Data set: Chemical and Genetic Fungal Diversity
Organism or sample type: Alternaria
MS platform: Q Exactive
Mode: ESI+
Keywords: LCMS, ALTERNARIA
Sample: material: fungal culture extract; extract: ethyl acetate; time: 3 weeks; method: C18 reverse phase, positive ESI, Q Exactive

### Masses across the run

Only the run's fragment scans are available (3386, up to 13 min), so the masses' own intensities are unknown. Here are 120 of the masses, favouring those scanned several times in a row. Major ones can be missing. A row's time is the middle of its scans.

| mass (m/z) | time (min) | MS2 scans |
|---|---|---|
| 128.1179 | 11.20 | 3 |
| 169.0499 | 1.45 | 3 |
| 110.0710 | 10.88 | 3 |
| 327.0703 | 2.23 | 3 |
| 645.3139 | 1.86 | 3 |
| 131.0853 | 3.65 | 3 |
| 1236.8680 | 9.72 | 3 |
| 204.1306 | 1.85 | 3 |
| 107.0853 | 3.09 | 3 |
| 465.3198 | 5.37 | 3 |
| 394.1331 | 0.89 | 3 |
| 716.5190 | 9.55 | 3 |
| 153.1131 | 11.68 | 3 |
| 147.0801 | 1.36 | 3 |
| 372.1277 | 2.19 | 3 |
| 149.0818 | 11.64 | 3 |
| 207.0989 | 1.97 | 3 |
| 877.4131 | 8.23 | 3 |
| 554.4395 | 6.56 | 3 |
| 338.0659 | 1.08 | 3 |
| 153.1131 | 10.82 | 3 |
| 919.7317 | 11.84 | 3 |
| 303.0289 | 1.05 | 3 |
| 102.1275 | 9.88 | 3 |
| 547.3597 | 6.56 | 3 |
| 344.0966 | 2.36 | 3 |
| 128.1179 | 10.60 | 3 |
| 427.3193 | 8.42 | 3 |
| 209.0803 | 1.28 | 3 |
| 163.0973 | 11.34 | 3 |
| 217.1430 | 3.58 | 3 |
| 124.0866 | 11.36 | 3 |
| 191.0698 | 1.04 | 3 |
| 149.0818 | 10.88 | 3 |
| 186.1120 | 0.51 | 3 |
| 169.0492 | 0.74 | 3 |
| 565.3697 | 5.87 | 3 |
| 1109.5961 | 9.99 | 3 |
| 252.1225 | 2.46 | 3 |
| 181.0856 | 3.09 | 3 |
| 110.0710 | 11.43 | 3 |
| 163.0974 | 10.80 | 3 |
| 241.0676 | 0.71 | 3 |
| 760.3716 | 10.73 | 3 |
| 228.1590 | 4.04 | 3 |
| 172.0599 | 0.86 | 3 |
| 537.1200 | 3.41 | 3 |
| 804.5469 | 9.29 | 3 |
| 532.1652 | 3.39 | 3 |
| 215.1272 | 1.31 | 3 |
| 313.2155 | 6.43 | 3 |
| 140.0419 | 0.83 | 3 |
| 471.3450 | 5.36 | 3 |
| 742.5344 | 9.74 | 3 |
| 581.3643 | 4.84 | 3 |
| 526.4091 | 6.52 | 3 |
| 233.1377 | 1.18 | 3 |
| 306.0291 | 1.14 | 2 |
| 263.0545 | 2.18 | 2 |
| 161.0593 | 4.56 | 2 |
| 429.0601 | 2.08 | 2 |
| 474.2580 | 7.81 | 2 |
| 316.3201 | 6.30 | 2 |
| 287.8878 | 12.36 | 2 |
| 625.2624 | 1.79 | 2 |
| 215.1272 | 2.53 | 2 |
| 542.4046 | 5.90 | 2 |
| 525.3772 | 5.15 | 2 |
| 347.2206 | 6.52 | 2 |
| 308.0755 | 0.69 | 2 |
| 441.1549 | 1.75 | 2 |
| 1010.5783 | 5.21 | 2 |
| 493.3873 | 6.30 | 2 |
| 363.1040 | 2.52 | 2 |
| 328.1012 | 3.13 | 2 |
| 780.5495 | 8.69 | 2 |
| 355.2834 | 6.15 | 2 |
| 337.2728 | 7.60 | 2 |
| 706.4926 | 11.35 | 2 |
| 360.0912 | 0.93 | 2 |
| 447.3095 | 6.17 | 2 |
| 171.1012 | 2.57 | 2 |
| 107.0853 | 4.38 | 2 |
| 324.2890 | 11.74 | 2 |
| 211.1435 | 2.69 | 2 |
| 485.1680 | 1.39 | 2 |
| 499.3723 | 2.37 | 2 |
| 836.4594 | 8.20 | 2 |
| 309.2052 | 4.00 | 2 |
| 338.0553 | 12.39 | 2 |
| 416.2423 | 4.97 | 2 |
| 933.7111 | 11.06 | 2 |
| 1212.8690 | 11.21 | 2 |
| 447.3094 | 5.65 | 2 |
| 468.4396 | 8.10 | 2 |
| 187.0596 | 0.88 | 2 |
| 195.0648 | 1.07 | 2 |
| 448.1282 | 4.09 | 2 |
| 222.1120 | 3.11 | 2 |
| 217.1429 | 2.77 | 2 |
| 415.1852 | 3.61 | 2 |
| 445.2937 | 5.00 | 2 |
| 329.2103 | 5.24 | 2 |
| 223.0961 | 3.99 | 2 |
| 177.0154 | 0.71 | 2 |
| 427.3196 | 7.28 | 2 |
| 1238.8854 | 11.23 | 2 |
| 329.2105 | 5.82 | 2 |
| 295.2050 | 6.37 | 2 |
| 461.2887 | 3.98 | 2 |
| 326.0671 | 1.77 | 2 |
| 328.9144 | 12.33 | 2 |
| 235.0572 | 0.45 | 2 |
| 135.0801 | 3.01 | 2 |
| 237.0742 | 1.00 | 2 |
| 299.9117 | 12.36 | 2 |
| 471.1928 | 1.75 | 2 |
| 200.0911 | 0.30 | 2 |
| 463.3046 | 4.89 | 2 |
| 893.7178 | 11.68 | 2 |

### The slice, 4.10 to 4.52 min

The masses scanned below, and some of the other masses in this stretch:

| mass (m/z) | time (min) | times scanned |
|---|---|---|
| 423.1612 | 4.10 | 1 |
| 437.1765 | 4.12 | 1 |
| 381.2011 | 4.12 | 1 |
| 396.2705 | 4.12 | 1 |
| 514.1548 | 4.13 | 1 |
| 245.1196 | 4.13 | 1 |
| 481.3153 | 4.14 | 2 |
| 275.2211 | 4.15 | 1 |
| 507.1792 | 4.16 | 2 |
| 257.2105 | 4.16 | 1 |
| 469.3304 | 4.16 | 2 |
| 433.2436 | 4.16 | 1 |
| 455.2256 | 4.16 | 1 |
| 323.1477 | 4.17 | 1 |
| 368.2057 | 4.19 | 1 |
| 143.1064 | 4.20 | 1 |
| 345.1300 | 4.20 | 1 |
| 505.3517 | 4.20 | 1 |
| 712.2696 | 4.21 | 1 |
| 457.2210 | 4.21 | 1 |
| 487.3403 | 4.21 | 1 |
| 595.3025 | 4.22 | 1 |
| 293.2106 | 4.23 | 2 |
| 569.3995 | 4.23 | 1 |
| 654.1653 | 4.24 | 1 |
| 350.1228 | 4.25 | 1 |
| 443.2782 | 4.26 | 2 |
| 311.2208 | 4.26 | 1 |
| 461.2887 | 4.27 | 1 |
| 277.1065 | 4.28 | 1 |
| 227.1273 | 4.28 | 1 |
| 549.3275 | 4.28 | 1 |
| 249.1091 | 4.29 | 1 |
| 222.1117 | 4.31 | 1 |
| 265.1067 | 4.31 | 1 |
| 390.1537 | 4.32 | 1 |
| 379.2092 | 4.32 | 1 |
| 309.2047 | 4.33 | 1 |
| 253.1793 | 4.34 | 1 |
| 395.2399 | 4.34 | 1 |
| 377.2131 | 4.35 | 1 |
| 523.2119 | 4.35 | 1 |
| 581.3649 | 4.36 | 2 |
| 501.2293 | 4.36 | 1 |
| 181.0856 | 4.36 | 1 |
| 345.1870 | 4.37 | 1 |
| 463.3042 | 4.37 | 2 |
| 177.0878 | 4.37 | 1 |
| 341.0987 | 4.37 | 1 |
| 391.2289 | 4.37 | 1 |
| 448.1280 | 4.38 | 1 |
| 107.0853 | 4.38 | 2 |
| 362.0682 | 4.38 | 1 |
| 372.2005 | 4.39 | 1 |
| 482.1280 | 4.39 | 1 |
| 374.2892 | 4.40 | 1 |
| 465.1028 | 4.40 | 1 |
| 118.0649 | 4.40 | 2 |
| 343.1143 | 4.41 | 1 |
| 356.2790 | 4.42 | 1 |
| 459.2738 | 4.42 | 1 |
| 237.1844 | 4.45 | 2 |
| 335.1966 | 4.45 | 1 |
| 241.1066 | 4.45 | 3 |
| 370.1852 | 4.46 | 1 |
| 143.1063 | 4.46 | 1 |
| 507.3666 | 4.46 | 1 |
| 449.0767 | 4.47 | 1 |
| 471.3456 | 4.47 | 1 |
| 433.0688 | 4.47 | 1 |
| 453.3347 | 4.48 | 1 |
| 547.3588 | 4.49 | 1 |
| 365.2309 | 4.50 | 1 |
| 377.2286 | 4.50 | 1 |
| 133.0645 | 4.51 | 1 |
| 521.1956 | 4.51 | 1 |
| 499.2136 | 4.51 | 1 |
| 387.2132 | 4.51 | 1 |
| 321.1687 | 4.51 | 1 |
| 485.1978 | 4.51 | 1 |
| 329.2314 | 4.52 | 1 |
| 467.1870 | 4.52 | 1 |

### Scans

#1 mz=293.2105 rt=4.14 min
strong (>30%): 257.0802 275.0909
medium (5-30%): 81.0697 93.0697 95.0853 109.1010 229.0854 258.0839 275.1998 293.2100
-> Composition C18H29O3+; not identified further. Some main peaks are unassigned, so the spectrum may be mixed.

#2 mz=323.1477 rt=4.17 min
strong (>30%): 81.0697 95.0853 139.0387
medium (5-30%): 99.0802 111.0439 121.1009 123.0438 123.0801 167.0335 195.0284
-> [M+H]+ of C17H22O6; best candidate, uncertain: COC1CCCC(C)OC(=O)Cc2cc(O)cc(O)c2C(=O)C1.
Assigned peaks: m/z 195.0284 C9H7O5+; m/z 167.0335 C8H7O4+; m/z 139.0387 C7H7O3+; m/z 123.0801 C8H11O+; m/z 123.0438 C7H7O2+; m/z 111.0439 C6H7O2+; m/z 99.0802 C6H11O+; m/z 95.0853 C7H11+; m/z 81.0697 C6H9+
Structure candidates for C17H22O6 [M+H]+, most likely first: 0.52 COC1CCCC(C)OC(=O)Cc2cc(O)cc(O)c2C(=O)C1; 0.10 COC1CCC(=O)c2c(O)cc(O)cc2CC(=O)OC(C)CC1; 0.09 7-methoxyresorcylide, COC1CCCC(C)OC(=O)c2c(O)cc(O)cc2CC(=O)C1; 0.06 Curvulone B, COC(=O)Cc1cc(O)cc(O)c1C(=O)CC1CCCC(C)O1; 0.23 none of these

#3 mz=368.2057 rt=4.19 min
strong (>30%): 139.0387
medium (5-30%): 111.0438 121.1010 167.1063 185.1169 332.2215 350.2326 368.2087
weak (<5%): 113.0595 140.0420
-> Ion C19H30NO6+, likely [M+NH4]+ of C19H26O6; structure open.
Assigned peaks: m/z 368.2087 C19H30NO6+ precursor; m/z 185.1169 C10H17O3+; m/z 167.1063 C10H15O2+; m/z 139.0387 C7H7O3+; m/z 111.0438 C6H7O2+

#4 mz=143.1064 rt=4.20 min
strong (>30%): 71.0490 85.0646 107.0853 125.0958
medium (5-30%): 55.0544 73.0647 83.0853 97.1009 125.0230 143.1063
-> Composition C8H15O2+; not identified further.
Assigned peaks: m/z 143.1063 C8H15O2+ precursor; m/z 125.0958 C8H13O+ (loss of H2O); m/z 107.0853 C8H11+ (loss of 2 H2O); m/z 97.1009 C7H13+ (loss of CH2O2); m/z 85.0646 C5H9O+ (loss of C3H6O); m/z 83.0853 C6H11+ (loss of C2H4O2); m/z 73.0647 C4H9O+ (loss of C4H6O); m/z 71.0490 C4H7O+ (loss of C4H8O); m/z 55.0544 C4H7+ (loss of C4H8O2)

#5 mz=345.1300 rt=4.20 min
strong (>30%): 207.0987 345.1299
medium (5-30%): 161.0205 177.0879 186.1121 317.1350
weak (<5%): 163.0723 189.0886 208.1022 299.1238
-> Elutes with scan 2, and together they fit one molecule, C17H22O6, as [M+H]+ there and [M+Na]+ here. So this ion is probably C17H22NaO6+.
Assigned peaks: m/z 345.1299 C17H22NaO6+ precursor; m/z 317.1350 C16H22NaO5+ (loss of CO); m/z 299.1238 C16H20NaO4+ (loss of CH2O2); m/z 207.0987 C10H16NaO3+; m/z 189.0886 C10H14NaO2+; m/z 177.0879 C9H14NaO2+; m/z 163.0723 C8H12NaO2+; m/z 161.0205 C7H6NaO3+

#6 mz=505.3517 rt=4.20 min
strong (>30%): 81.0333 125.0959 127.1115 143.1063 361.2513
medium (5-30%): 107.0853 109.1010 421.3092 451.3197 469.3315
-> Ion C30H49O6+, likely [M+H]+ of C30H48O6; structure open.
Assigned peaks: m/z 469.3315 C30H45O4+ (loss of 2 H2O); m/z 451.3197 C30H43O3+ (loss of 3 H2O); m/z 421.3092 C29H41O2+; m/z 143.1063 C8H15O2+; m/z 127.1115 C8H15O+; m/z 125.0959 C8H13O+; m/z 109.1010 C8H13+; m/z 107.0853 C8H11+; m/z 81.0333 C5H5O+

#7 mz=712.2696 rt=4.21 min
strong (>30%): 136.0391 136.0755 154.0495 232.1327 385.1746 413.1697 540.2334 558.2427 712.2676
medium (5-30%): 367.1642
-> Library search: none. Formula candidates: C35H42N3O13+, score 0.60. Top candidate: [M+H]+ of C35H41N3O13. If C35H42N3O13+: assigned ions: 558.2427 C28H36N3O9+, 540.2334 C28H34N3O8+, 413.1697 C22H25N2O6+, 385.1746 C21H25N2O5+, 367.1642 C21H23N2O4+, 232.1327 C14H18NO2+, 154.0495 C7H8NO3+, 136.0755 C8H10NO+, 136.0391 C7H6NO2+.

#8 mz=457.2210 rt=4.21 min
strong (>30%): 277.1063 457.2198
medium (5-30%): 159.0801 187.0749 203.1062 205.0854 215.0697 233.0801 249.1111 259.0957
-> Composition C26H33O7+; not identified further. A better scan would help confirm this.
Assigned peaks: m/z 457.2198 C26H33O7+ precursor; m/z 277.1063 C15H17O5+; m/z 259.0957 C15H15O4+; m/z 249.1111 C14H17O4+; m/z 233.0801 C13H13O4+; m/z 215.0697 C13H11O3+; m/z 205.0854 C12H13O3+; m/z 203.1062 C13H15O2+; m/z 187.0749 C12H11O2+; m/z 159.0801 C11H11O+

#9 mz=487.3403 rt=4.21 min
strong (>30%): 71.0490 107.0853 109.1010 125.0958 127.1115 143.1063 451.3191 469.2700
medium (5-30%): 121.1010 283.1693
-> Elutes with scan 6, and together they fit one molecule, C30H48O6, as [M+H]+ there and [M+H-H2O]+ here. The ion is then C30H47O5+.
Assigned peaks: m/z 451.3191 C30H43O3+ (loss of 2 H2O); m/z 283.1693 C19H23O2+; m/z 143.1063 C8H15O2+; m/z 127.1115 C8H15O+; m/z 125.0958 C8H13O+; m/z 109.1010 C8H13+; m/z 107.0853 C8H11+; m/z 71.0490 C4H7O+

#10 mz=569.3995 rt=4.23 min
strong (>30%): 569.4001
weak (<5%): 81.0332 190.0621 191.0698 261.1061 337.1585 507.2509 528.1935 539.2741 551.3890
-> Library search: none. No formula scored well. Mass differences fit H2O to 551.3890. Low-mass fragments fit 81.0332 C5H5O+.

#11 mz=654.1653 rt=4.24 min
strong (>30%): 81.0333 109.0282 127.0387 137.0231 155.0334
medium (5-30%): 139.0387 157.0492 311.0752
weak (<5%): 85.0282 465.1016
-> Tentative composition C28H32NO17+.
Assigned peaks: m/z 465.1016 C21H21O12+; m/z 311.0752 C14H15O8+; m/z 157.0492 C7H9O4+; m/z 155.0334 C7H7O4+; m/z 139.0387 C7H7O3+; m/z 137.0231 C7H5O3+; m/z 127.0387 C6H7O3+; m/z 109.0282 C6H5O2+; m/z 85.0282 C4H5O2+; m/z 81.0333 C5H5O+

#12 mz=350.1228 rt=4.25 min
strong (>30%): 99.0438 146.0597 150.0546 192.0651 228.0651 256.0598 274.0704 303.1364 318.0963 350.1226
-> Ion C17H20NO7+, likely [M+H]+ of C17H19NO7; structure open.
Assigned peaks: m/z 350.1226 C17H20NO7+ precursor; m/z 318.0963 C16H16NO6+ (loss of CH4O); m/z 274.0704 C14H12NO5+ (loss of C3H8O2); m/z 256.0598 C14H10NO4+; m/z 228.0651 C13H10NO3+; m/z 192.0651 C10H10NO3+; m/z 150.0546 C8H8NO2+; m/z 146.0597 C9H8NO+; m/z 99.0438 C5H7O2+

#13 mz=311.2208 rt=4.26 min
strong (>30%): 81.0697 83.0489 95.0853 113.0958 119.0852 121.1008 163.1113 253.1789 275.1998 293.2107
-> Composition C18H31O4+; not identified further.
Assigned peaks: m/z 293.2107 C18H29O3+ (loss of H2O); m/z 275.1998 C18H27O2+ (loss of 2 H2O); m/z 253.1789 C15H25O3+ (loss of C3H6O); m/z 163.1113 C11H15O+; m/z 119.0852 C9H11+; m/z 113.0958 C7H13O+; m/z 95.0853 C7H11+; m/z 83.0489 C5H7O+; m/z 81.0697 C6H9+

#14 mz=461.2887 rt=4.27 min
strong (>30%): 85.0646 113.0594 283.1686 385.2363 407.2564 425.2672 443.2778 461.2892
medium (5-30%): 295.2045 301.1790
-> Composition C27H41O6+; not identified further.
Assigned peaks: m/z 461.2892 C27H41O6+ precursor; m/z 443.2778 C27H39O5+ (loss of H2O); m/z 425.2672 C27H37O4+ (loss of 2 H2O); m/z 407.2564 C27H35O3+ (loss of 3 H2O); m/z 385.2363 C24H33O4+ (loss of C3H8O2); m/z 301.1790 C19H25O3+; m/z 295.2045 C21H27O+; m/z 283.1686 C19H23O2+; m/z 113.0594 C6H9O2+; m/z 85.0646 C5H9O+

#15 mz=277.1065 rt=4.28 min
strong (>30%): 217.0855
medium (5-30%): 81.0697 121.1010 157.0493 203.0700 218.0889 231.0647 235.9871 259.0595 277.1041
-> Ion C15H17O5+, likely [M+H]+ of C15H16O5; structure open.
Assigned peaks: m/z 277.1041 C15H17O5+ precursor; m/z 231.0647 C13H11O4+ (loss of C2H6O); m/z 217.0855 C13H13O3+ (loss of C2H4O2); m/z 203.0700 C12H11O3+ (loss of C3H6O2); m/z 157.0493 C7H9O4+; m/z 81.0697 C6H9+

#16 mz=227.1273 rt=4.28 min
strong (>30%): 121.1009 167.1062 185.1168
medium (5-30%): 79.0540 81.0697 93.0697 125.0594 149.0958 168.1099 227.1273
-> Composition C12H19O4+; not identified further.
Assigned peaks: m/z 227.1273 C12H19O4+ precursor; m/z 185.1168 C10H17O3+ (loss of C2H2O); m/z 167.1062 C10H15O2+ (loss of C2H4O2); m/z 149.0958 C10H13O+ (loss of C2H6O3); m/z 125.0594 C7H9O2+; m/z 93.0697 C7H9+; m/z 81.0697 C6H9+; m/z 79.0540 C6H7+

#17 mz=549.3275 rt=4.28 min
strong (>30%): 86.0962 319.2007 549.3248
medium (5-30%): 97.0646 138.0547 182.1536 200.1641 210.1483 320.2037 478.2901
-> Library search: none. Formula candidates: C28H45N4O7+, score 0.10. Low-mass fragments fit 138.0547 C7H8NO2+, 97.0646 C6H9O+, 86.0962 C5H12N+.

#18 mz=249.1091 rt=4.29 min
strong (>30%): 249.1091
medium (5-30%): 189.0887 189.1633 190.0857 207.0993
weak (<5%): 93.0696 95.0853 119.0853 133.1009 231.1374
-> Ion C12H18NaO4+, likely [M+Na]+ of C12H18O4; structure open. This ion alone may not settle the call.
Assigned peaks: m/z 249.1091 C12H18NaO4+ precursor; m/z 207.0993 C10H16NaO3+ (loss of C2H2O); m/z 189.0887 C10H14NaO2+ (loss of C2H4O2); m/z 133.1009 C10H13+; m/z 119.0853 C9H11+; m/z 95.0853 C7H11+; m/z 93.0696 C7H9+

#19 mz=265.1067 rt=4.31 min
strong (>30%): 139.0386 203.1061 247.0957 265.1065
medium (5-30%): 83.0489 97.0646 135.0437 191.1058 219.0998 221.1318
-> Composition C14H17O5+; not identified further.
Assigned peaks: m/z 265.1065 C14H17O5+ precursor; m/z 247.0957 C14H15O4+ (loss of H2O); m/z 203.1061 C13H15O2+ (loss of CH2O3); m/z 191.1058 C12H15O2+ (loss of C2H2O3); m/z 139.0386 C7H7O3+; m/z 135.0437 C8H7O2+; m/z 97.0646 C6H9O+; m/z 83.0489 C5H7O+

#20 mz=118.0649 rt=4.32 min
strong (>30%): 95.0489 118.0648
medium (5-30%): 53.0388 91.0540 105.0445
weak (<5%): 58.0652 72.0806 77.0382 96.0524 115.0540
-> Composition C8H8N+; not identified further.

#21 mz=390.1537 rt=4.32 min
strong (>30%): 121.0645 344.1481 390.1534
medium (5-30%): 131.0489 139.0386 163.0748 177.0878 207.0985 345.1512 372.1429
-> Ion C20H24NO7+, likely [M+H]+ of C20H23NO7; structure open.
Assigned peaks: m/z 390.1534 C20H24NO7+ precursor; m/z 372.1429 C20H22NO6+ (loss of H2O); m/z 344.1481 C19H22NO5+ (loss of CH2O2); m/z 163.0748 C10H11O2+; m/z 139.0386 C7H7O3+; m/z 131.0489 C9H7O+; m/z 121.0645 C8H9O+

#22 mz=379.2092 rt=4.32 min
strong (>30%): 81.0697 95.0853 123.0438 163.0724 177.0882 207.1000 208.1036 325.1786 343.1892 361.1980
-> Ion C21H31O6+, likely [M+H]+ of C21H30O6; structure open.
Assigned peaks: m/z 343.1892 C21H27O4+ (loss of 2 H2O); m/z 325.1786 C21H25O3+ (loss of 3 H2O); m/z 123.0438 C7H7O2+; m/z 95.0853 C7H11+; m/z 81.0697 C6H9+
Structure candidates for C21H30O6 [M+H]+, most likely first: 0.04 Bicycloalternarene D, CC(=CCCC(C)(O)C1CC2=C(CCC(O)C2=O)O1)CCC=C(C)C(=O)O; 0.03 Bicycloalternarene C, CC(=CCCC(C)(O)C1CC2=C(O1)C(O)CCC2=O)CCC=C(C)C(=O)O; 0.03 Bicycloalternarene F, CC(=CCCC1(C)OC2=C(CC1O)C(=O)CCC2O)CCC=C(C)C(=O)O; 0.90 none of these

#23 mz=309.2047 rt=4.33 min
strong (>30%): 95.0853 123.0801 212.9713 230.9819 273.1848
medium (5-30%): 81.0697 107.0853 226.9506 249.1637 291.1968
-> Composition C18H29O4+; not identified further.
Assigned peaks: m/z 273.1848 C18H25O2+ (loss of 2 H2O); m/z 123.0801 C8H11O+; m/z 107.0853 C8H11+; m/z 95.0853 C7H11+; m/z 81.0697 C6H9+

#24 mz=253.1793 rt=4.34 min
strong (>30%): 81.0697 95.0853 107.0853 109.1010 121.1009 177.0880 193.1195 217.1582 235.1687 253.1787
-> Composition C15H25O3+; not identified further. A better scan would help confirm this.
Assigned peaks: m/z 253.1787 C15H25O3+ precursor; m/z 235.1687 C15H23O2+ (loss of H2O); m/z 217.1582 C15H21O+ (loss of 2 H2O); m/z 109.1010 C8H13+; m/z 107.0853 C8H11+; m/z 95.0853 C7H11+; m/z 81.0697 C6H9+

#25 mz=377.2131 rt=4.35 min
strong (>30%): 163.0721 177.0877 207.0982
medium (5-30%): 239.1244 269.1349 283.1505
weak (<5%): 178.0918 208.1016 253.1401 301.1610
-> C14H28N6O6, [M+H]+, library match (level 2). SMILES COCN(CO)c1nc(N(COC)COC)nc(N(COC)COC)n1.
Assigned peaks: m/z 301.1610 C11H21N6O4+ (loss of C3H8O2); m/z 283.1505 C11H19N6O3+; m/z 207.0982 C8H11N6O+; m/z 177.0877 C7H9N6+; m/z 163.0721 C6H7N6+

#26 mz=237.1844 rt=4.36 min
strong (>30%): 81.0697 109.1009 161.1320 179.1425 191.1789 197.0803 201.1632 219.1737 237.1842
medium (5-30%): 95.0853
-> Composition C15H25O2+; not identified further.
Assigned peaks: m/z 237.1842 C15H25O2+ precursor; m/z 219.1737 C15H23O+ (loss of H2O); m/z 201.1632 C15H21+ (loss of 2 H2O); m/z 191.1789 C14H23+ (loss of CH2O2); m/z 179.1425 C12H19O+ (loss of C3H6O); m/z 161.1320 C12H17+ (loss of C3H8O2); m/z 109.1009 C8H13+; m/z 95.0853 C7H11+; m/z 81.0697 C6H9+

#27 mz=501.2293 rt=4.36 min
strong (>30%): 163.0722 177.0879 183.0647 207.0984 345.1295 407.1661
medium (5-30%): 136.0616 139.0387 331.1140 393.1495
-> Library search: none. No formula scored well. Low-mass fragments fit 139.0387 C7H7O3+, 136.0616 C5H6N5+.

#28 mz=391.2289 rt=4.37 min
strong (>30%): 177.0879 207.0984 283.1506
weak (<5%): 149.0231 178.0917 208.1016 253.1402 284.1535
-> Hexa(methoxymethyl)melamine, C15H30N6O6, [M+H]+, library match (level 2). SMILES COCN(COC)c1nc(N(COC)COC)nc(N(COC)COC)n1. Belongs to Organonitrogen compounds.
Assigned peaks: m/z 207.0984 C8H11N6O+; m/z 177.0879 C7H9N6+

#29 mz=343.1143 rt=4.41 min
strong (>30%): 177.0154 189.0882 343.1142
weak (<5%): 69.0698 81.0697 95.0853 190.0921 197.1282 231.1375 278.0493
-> Ion C17H20NaO6+, likely [M+Na]+ of C17H20O6; structure open.
Assigned peaks: m/z 343.1142 C17H20NaO6+ precursor; m/z 231.1375 C15H19O2+; m/z 189.0882 C10H14NaO2+; m/z 177.0154 C7H6NaO4+; m/z 95.0853 C7H11+; m/z 81.0697 C6H9+; m/z 69.0698 C5H9+

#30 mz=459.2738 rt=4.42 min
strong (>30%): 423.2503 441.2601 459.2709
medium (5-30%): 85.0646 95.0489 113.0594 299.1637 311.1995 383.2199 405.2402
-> Composition C27H39O6+; not identified further.
Assigned peaks: m/z 459.2709 C27H39O6+ precursor; m/z 405.2402 C27H33O3+ (loss of 3 H2O); m/z 383.2199 C24H31O4+ (loss of C3H8O2); m/z 311.1995 C21H27O2+; m/z 299.1637 C19H23O3+; m/z 113.0594 C6H9O2+; m/z 95.0489 C6H7O+; m/z 85.0646 C5H9O+

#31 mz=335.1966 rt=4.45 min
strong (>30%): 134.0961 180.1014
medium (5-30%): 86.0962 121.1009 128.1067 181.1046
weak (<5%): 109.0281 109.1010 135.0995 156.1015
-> Ion C18H27N2O4+, likely [M+H]+ of C18H26N2O4; structure open. Likely class: Carboxylic acids and derivatives.
Assigned peaks: m/z 180.1014 C10H14NO2+; m/z 134.0961 C9H12N+; m/z 128.1067 C7H14NO+; m/z 109.1010 C8H13+; m/z 86.0962 C5H12N+
Structure candidates for C18H26N2O4 [M+H]+, most likely first: 0.24 Simplicilliumtide H, CCC(C)C(NC(C)=O)C(=O)N(C)C(Cc1ccccc1)C(=O)O; 0.06 CC(=O)NC(CC(C)C)C(=O)N(C)C(Cc1ccccc1)C(=O)O (in silico); 0.70 none of these

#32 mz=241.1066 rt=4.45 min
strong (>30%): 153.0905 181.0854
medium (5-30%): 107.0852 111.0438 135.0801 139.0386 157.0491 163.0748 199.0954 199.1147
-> Ion C12H17O5+, likely [M+H]+ of C12H16O5; structure open.
Assigned peaks: m/z 199.0954 C10H15O4+ (loss of C2H2O); m/z 181.0854 C10H13O3+ (loss of C2H4O2); m/z 163.0748 C10H11O2+ (loss of C2H6O3); m/z 157.0491 C7H9O4+ (loss of C5H8O); m/z 153.0905 C9H13O2+ (loss of C3H4O3); m/z 139.0386 C7H7O3+; m/z 135.0801 C9H11O+; m/z 111.0438 C6H7O2+; m/z 107.0852 C8H11+

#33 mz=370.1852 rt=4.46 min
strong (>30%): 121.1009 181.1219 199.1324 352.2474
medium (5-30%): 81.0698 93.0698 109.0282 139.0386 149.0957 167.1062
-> Ion C18H28NO7+, likely [M+NH4]+ of C18H24O7; structure open.
Assigned peaks: m/z 199.1324 C11H19O3+; m/z 181.1219 C11H17O2+; m/z 167.1062 C10H15O2+; m/z 149.0957 C10H13O+; m/z 139.0386 C7H7O3+; m/z 109.0282 C6H5O2+; m/z 93.0698 C7H9+; m/z 81.0698 C6H9+

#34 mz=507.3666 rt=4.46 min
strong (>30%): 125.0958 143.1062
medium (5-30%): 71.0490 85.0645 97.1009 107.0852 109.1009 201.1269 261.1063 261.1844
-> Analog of Cycloastragenol (CC(C)(O)C1CCC(C)(C2C(O)CC3(C)C4CC(O)C5C(C)(C)C(O)CCC56CC46CCC23C)O1); mass difference +15.9949, +O. So [M+H]+ of C30H50O6. Suggests an extra oxygen (hydroxylated or oxidized form). The link is tentative.
Assigned peaks: m/z 201.1269 C14H17O+; m/z 143.1062 C8H15O2+; m/z 125.0958 C8H13O+; m/z 109.1009 C8H13+; m/z 107.0852 C8H11+; m/z 97.1009 C7H13+; m/z 85.0645 C5H9O+; m/z 71.0490 C4H7O+

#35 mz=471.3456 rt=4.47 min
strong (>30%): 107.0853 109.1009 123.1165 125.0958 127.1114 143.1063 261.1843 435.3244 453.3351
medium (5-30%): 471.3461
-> Composition C30H47O4+; not identified further.
Assigned peaks: m/z 471.3461 C30H47O4+ precursor; m/z 453.3351 C30H45O3+ (loss of H2O); m/z 435.3244 C30H43O2+ (loss of 2 H2O); m/z 261.1843 C17H25O2+; m/z 143.1063 C8H15O2+; m/z 127.1114 C8H15O+; m/z 125.0958 C8H13O+; m/z 123.1165 C9H15+; m/z 109.1009 C8H13+; m/z 107.0853 C8H11+

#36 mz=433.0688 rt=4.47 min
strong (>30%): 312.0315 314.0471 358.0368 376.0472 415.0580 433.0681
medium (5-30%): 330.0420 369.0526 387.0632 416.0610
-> Reads as iron adduct ion (FeC18H21N2O7+).

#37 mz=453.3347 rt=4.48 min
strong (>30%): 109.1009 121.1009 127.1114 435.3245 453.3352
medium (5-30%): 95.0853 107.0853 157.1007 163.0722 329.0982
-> Composition C30H45O3+; not identified further.
Assigned peaks: m/z 453.3352 C30H45O3+ precursor; m/z 435.3245 C30H43O2+ (loss of H2O); m/z 157.1007 C12H13+; m/z 127.1114 C8H15O+; m/z 109.1009 C8H13+; m/z 107.0853 C8H11+; m/z 95.0853 C7H11+

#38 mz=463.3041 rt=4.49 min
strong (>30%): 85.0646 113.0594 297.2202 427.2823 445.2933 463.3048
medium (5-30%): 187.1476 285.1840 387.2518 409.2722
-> Composition C27H43O6+; not identified further. Likely class: Steroids and steroid derivatives.
Assigned peaks: m/z 463.3048 C27H43O6+ precursor; m/z 445.2933 C27H41O5+ (loss of H2O); m/z 427.2823 C27H39O4+ (loss of 2 H2O); m/z 409.2722 C27H37O3+ (loss of 3 H2O); m/z 387.2518 C24H35O4+ (loss of C3H8O2); m/z 297.2202 C21H29O+; m/z 285.1840 C19H25O2+; m/z 187.1476 C14H19+; m/z 113.0594 C6H9O2+; m/z 85.0646 C5H9O+

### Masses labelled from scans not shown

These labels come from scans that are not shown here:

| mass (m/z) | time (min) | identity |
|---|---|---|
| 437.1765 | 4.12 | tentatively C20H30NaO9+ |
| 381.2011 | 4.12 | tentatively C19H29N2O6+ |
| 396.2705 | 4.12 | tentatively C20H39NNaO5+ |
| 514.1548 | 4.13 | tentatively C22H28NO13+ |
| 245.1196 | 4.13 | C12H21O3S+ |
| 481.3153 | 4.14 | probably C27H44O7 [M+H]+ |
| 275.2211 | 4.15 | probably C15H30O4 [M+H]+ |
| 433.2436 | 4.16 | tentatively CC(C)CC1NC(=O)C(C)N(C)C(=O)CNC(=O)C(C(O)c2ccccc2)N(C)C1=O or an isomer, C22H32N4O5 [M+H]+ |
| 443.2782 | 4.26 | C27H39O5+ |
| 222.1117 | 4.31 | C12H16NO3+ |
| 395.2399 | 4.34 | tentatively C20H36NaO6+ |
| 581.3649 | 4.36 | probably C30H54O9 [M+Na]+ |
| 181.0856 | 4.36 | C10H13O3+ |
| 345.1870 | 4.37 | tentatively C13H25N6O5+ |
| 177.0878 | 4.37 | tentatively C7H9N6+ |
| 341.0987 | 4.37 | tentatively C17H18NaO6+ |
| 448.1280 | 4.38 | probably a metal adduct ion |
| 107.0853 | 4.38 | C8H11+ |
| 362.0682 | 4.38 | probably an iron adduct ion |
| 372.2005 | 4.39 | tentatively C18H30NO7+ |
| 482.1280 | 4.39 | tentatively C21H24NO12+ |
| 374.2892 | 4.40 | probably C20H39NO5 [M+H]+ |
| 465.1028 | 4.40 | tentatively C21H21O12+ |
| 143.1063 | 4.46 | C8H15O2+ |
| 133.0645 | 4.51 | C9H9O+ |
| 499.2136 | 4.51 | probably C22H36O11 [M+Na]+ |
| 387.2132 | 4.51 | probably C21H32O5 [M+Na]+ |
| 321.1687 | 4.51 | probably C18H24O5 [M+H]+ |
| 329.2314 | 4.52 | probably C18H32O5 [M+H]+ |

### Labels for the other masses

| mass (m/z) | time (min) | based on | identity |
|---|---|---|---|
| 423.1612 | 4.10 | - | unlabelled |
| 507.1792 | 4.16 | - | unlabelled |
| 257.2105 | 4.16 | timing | probably [M+H-H2O]+ of the molecule that gives 275.2211 (C15H30O4) |
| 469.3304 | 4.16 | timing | probably [M+H-2H2O]+ of the molecule that gives 505.3517 (C30H48O6) |
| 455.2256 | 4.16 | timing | probably [M+Na]+ of the molecule that gives 433.2436 (C22H32N4O5) |
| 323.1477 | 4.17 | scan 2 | tentatively COC1CCCC(C)OC(=O)Cc2cc(O)cc(O)c2C(=O)C1, C17H22O6 [M+H]+ |
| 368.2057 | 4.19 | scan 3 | probably C19H26O6 [M+NH4]+ |
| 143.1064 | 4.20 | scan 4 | C8H15O2+ |
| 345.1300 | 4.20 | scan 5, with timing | probably [M+Na]+ of the molecule that gives 323.1477 (tentatively COC1CCCC(C)OC(=O)Cc2cc(O)cc(O)c2C(=O)C1) |
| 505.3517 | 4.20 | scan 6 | probably C30H48O6 [M+H]+ |
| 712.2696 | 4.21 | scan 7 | unlabelled |
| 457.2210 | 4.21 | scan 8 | probably C26H33O7+ |
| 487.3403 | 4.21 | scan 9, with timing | probably [M+H-H2O]+ of the molecule that gives 505.3517 (C30H48O6) |
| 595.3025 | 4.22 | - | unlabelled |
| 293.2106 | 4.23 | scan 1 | probably C18H29O3+ (the spectrum may be mixed) |
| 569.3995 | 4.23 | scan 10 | unlabelled |
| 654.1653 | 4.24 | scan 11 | tentatively C28H32NO17+ |
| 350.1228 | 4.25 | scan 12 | probably C17H19NO7 [M+H]+ |
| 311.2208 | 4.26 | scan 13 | C18H31O4+ |
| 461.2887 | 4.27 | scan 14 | C27H41O6+ |
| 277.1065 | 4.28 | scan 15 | probably C15H16O5 [M+H]+ |
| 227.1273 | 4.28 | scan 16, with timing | probably [M+H]+ of the molecule that gives 249.1091 (C12H18O4) |
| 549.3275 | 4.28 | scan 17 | unlabelled |
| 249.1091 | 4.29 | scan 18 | probably C12H18O4 [M+Na]+ |
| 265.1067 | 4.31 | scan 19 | C14H17O5+ |
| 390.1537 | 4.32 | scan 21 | probably C20H23NO7 [M+H]+ |
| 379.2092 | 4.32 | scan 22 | probably C21H30O6 [M+H]+ |
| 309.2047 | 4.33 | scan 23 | C18H29O4+ |
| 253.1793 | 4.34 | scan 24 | probably C15H25O3+ |
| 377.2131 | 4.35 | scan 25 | putatively COCN(CO)c1nc(N(COC)COC)nc(N(COC)COC)n1, C14H28N6O6 [M+H]+, usually a lab contaminant |
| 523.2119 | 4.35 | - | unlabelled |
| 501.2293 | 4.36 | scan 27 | unlabelled |
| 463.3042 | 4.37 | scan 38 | C27H43O6+ |
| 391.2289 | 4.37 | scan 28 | putatively Hexa(methoxymethyl)melamine, C15H30N6O6 [M+H]+, usually a lab contaminant |
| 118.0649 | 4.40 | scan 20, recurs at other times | probably C8H8N+ (perhaps background, or a peak's tail) |
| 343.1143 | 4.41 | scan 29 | probably C17H20O6 [M+Na]+ |
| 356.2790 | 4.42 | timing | probably [M+H-H2O]+ of the molecule that gives 374.2892 (C20H39NO5) |
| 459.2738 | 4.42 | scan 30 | C27H39O6+ |
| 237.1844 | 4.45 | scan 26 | C15H25O2+ |
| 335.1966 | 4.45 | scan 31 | probably C18H26N2O4 [M+H]+ |
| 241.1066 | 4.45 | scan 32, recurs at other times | probably C12H16O5 [M+H]+ (perhaps background, or a peak's tail) |
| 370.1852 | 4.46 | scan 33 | probably C18H24O7 [M+NH4]+ |
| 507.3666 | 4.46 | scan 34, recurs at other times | probably C30H50O6 [M+H]+ (perhaps background, or a peak's tail) |
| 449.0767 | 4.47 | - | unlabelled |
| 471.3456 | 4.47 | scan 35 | C30H47O4+ |
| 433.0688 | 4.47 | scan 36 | probably an iron adduct ion |
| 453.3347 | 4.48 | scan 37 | C30H45O3+ |
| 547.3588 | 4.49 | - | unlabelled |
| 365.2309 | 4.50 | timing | probably [M+H]+ of the molecule that gives 387.2132 (C21H32O5) |
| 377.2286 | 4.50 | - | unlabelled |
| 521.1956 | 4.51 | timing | probably [M+2Na-H]+ of the molecule that gives 499.2136 (C22H36O11) |
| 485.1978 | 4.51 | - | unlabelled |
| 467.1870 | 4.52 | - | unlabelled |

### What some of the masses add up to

- At 4.15 min, 2 masses probably come from one molecule, C15H30O4: 275.2211 [M+H]+ and 257.2105 [M+H-H2O]+.
- At 4.16 min, 2 masses probably come from one molecule, tentatively CC(C)CC1NC(=O)C(C)N(C)C(=O)CNC(=O)C(C(O)c2ccccc2)N(C)C1=O or an isomer (C22H32N4O5): 433.2436 [M+H]+ and 455.2256 [M+Na]+.
- At 4.17 min, 2 masses probably come from one molecule, tentatively COC1CCCC(C)OC(=O)Cc2cc(O)cc(O)c2C(=O)C1 (C17H22O6): 323.1477 [M+H]+ and 345.1300 [M+Na]+.
- At 4.20 min, 3 masses probably come from one molecule, C30H48O6: 505.3517 [M+H]+, 487.3403 [M+H-H2O]+ and 469.3304 [M+H-2H2O]+.
- At 4.29 min, 2 masses probably come from one molecule, C12H18O4: 249.1091 [M+Na]+ and 227.1273 [M+H]+.
- At 4.40 min, 2 masses probably come from one molecule, C20H39NO5: 374.2892 [M+H]+ and 356.2790 [M+H-H2O]+.
- At 4.51 min, 2 masses probably come from one molecule, C22H36O11: 499.2136 [M+Na]+ and 521.1956 [M+2Na-H]+.
- At 4.51 min, 2 masses probably come from one molecule, C21H32O5: 387.2132 [M+Na]+ and 365.2309 [M+H]+.